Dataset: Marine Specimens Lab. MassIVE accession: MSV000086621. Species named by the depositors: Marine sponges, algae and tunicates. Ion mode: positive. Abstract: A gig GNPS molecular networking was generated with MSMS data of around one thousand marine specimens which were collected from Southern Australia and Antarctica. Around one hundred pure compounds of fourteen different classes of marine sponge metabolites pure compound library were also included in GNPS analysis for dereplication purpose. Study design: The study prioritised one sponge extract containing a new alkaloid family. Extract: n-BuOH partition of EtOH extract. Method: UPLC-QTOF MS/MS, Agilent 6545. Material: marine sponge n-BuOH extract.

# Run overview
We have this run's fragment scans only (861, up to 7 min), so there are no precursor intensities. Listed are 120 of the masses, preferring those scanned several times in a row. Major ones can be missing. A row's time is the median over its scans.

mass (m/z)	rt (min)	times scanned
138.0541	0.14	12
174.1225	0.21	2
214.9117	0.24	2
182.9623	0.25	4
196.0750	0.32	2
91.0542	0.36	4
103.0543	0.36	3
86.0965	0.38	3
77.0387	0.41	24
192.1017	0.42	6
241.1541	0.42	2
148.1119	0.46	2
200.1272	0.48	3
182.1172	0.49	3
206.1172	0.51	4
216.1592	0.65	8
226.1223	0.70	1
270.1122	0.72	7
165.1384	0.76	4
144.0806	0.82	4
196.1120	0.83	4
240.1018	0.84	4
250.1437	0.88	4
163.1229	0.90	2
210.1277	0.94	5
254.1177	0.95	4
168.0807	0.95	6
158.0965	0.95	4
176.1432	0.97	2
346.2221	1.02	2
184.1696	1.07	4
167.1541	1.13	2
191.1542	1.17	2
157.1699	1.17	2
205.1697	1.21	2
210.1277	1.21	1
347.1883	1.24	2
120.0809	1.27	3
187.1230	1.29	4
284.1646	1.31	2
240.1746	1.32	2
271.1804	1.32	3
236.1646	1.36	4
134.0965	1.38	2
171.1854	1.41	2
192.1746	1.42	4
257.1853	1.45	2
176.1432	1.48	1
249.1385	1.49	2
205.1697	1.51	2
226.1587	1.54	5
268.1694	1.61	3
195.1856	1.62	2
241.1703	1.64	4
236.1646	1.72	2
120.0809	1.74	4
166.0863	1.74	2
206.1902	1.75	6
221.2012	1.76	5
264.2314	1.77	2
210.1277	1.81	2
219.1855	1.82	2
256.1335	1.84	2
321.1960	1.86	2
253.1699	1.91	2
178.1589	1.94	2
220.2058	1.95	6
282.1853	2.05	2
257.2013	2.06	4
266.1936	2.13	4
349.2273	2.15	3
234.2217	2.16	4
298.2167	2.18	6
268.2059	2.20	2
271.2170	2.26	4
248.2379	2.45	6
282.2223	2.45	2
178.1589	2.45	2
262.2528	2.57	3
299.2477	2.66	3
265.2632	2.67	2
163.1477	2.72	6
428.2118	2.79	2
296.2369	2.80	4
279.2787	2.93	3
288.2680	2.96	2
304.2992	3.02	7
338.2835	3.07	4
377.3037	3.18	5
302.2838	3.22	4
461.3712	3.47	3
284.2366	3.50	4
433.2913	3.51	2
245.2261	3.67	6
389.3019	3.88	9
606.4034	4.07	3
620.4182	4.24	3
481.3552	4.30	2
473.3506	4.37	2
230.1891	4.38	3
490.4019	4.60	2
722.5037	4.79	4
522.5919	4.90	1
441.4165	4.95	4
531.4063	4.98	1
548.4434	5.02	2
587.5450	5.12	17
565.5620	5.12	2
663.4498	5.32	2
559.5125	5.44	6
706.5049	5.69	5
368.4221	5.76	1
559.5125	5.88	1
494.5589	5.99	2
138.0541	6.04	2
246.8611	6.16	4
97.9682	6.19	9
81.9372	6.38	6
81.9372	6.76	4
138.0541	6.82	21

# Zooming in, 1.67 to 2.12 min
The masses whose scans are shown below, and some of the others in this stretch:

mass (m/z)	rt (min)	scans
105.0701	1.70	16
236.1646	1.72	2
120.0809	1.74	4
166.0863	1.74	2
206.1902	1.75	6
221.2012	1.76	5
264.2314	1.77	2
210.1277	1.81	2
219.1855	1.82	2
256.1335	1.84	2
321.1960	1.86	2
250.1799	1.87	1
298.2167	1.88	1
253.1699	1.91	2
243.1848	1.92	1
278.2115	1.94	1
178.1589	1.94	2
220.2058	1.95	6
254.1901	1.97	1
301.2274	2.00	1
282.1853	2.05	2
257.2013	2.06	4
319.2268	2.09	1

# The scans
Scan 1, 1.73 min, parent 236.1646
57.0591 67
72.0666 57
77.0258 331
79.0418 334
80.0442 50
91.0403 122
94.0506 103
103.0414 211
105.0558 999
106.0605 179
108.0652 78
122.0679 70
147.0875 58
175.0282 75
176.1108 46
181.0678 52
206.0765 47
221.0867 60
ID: Likely formula C14H21NO2 ([M+H]+, ion C14H22NO2+). A better scan would help confirm this. (p = 0.79)

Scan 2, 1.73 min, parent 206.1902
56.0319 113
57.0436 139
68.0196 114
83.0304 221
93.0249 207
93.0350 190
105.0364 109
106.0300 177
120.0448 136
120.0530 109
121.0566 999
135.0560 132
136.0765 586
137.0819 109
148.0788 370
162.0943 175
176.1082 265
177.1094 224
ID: Ion formula probably C14H24N+. A better scan would help confirm this. Some main peaks are unassigned, so the spectrum may be mixed.

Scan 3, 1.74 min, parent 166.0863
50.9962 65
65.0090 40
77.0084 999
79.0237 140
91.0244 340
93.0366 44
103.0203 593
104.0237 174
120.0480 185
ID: Ion formula probably C9H12NO2+. A better scan would help confirm this. Some main peaks are unassigned, so the spectrum may be mixed.

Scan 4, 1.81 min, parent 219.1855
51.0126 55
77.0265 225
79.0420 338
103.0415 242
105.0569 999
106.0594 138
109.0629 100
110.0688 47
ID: Likely formula C14H22N2 ([M+H]+, ion C14H23N2+). (p = 0.75) Likely class: Benzene and substituted derivatives. A better scan would help confirm this.

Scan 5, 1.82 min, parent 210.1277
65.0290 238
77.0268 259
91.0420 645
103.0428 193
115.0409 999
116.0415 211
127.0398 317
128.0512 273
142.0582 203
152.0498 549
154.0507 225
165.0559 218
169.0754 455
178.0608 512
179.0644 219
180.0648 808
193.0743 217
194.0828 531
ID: No confident formula. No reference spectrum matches.

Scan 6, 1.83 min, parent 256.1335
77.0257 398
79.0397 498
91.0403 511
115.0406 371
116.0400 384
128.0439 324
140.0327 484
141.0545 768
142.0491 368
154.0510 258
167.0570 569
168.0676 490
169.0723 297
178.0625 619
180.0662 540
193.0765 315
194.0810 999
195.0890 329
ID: No confident formula. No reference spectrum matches.

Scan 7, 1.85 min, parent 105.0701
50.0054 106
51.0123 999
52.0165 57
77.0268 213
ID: Ion formula probably C8H9+. Some main peaks are unassigned, so the spectrum may be mixed.

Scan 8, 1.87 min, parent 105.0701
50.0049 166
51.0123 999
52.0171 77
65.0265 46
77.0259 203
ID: Ion formula probably C8H9+. Some main peaks are unassigned, so the spectrum may be mixed.

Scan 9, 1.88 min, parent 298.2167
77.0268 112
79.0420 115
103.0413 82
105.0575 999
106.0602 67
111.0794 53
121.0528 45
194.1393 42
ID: Formula candidates: C20H28NO+ 0.78. If right, neutral C20H27NO, [M+H]+. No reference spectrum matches.

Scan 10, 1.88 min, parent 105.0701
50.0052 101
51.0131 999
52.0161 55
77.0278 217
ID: Ion formula probably C8H9+. Some main peaks are unassigned, so the spectrum may be mixed.

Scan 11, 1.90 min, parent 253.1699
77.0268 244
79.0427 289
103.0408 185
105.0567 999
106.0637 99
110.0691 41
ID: Ion formula C17H21N2+; adduct and structure open. A better scan would help confirm this. (p = 0.93).
Peak assignments:
106.0637 C7H8N+

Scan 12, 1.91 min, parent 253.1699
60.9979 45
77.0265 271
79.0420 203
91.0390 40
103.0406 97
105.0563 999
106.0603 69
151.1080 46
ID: Ion formula C17H21N2+; adduct and structure open. A better scan would help confirm this. (p = 0.94)

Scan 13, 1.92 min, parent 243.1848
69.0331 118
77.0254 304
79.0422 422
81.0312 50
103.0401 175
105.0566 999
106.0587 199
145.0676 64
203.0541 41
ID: Ion formula C16H23N2+; adduct and structure open. A better scan would help confirm this. (p = 0.97)

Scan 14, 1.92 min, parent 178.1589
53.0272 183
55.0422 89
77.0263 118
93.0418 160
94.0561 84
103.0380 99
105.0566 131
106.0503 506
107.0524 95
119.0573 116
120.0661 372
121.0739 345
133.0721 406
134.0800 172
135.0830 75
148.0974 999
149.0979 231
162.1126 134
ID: No confident formula. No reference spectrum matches.

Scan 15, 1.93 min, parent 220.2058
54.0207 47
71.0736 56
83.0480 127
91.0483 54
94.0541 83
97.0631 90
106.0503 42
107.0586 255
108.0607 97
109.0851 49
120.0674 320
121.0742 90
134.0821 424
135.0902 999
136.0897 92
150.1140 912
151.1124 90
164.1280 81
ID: Ion formula probably C15H26N+. A better scan would help confirm this. Some main peaks are unassigned, so the spectrum may be mixed.

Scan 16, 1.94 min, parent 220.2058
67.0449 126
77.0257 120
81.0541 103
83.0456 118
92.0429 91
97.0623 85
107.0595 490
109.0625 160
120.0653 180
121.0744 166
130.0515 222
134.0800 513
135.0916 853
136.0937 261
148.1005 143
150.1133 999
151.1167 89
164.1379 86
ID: Ion formula probably C15H26N+. A better scan would help confirm this. Some main peaks are unassigned, so the spectrum may be mixed.

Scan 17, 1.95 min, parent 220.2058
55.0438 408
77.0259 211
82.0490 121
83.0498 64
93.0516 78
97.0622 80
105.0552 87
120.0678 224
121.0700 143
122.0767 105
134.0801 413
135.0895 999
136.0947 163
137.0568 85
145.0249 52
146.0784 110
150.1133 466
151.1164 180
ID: Ion formula probably C15H26N+. A better scan would help confirm this. Some main peaks are unassigned, so the spectrum may be mixed.

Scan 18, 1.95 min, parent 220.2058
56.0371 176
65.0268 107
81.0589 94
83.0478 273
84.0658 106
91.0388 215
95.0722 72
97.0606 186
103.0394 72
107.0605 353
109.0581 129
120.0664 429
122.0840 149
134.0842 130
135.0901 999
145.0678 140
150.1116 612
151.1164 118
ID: Ion formula probably C15H26N+. A better scan would help confirm this. Some main peaks are unassigned, so the spectrum may be mixed.

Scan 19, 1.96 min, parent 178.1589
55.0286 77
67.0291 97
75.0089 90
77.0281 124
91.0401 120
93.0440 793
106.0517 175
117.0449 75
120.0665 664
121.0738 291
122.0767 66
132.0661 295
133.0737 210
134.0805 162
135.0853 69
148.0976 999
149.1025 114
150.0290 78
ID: No confident formula. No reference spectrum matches.

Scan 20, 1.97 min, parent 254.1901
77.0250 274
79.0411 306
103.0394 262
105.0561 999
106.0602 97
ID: Formula candidates: C18H24N+ 0.88. If right, neutral C18H23N, [M+H]+. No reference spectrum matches.

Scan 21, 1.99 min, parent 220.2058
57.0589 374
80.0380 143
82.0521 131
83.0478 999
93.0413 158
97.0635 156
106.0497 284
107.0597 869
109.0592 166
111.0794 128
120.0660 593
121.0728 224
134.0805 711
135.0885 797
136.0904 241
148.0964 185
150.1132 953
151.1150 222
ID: Ion formula probably C15H26N+. A better scan would help confirm this. Some main peaks are unassigned, so the spectrum may be mixed.

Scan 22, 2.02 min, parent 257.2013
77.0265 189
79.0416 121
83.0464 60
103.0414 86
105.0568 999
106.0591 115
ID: Formula candidates: C17H25N2+ 0.31. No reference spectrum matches.

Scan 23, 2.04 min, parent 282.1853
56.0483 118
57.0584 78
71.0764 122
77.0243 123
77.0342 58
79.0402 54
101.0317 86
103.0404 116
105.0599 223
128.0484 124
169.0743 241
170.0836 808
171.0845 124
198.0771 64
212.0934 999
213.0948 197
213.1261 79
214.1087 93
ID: Ion formula probably C19H24NO+. A better scan would help confirm this. Some main peaks are unassigned, so the spectrum may be mixed.

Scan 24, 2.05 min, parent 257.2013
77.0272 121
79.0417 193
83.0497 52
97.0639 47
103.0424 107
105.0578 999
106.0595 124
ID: Formula candidates: C17H25N2+ 0.36. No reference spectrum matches.

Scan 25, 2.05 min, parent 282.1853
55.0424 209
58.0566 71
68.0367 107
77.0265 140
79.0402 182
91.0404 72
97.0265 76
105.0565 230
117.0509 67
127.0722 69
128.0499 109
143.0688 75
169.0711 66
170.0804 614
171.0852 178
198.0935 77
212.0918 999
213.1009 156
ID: Ion formula probably C19H24NO+. A better scan would help confirm this. Some main peaks are unassigned, so the spectrum may be mixed.

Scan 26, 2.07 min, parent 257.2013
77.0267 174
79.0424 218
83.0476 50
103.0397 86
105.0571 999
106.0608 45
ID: Formula candidates: C17H25N2+ 0.29. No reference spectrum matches.

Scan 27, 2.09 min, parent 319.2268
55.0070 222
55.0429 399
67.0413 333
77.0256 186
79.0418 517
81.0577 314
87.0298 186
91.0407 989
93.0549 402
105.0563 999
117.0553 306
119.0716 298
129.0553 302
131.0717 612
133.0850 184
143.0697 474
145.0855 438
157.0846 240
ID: Ion formula C20H31O3+; adduct and structure open. A better scan would help confirm this. Some main peaks are unassigned, so the spectrum may be mixed.

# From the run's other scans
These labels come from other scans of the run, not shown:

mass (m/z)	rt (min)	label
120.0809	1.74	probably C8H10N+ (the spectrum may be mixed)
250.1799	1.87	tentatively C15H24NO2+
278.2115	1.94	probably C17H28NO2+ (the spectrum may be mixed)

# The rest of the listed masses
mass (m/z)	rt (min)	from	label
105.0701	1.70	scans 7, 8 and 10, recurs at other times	tentatively C8H9+ (the spectrum may be mixed) (perhaps background, or a peak's tail)
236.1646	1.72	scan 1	probably C14H21NO2 [M+H]+
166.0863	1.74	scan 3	tentatively C9H12NO2+ (the spectrum may be mixed)
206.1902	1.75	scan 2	tentatively C14H24N+ (the spectrum may be mixed)
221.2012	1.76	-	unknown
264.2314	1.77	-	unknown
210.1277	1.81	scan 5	unknown
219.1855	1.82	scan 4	probably C14H22N2 [M+H]+
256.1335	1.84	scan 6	unknown
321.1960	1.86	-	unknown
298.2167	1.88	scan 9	unknown
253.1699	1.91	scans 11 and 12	probably C17H21N2+
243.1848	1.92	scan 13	probably C16H23N2+
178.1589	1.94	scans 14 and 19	unknown
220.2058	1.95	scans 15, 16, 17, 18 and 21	tentatively C15H26N+ (the spectrum may be mixed)
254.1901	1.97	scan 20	unknown
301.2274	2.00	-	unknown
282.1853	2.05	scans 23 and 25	tentatively C19H24NO+ (the spectrum may be mixed)
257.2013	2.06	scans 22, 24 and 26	unknown
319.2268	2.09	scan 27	probably C20H31O3+ (the spectrum may be mixed)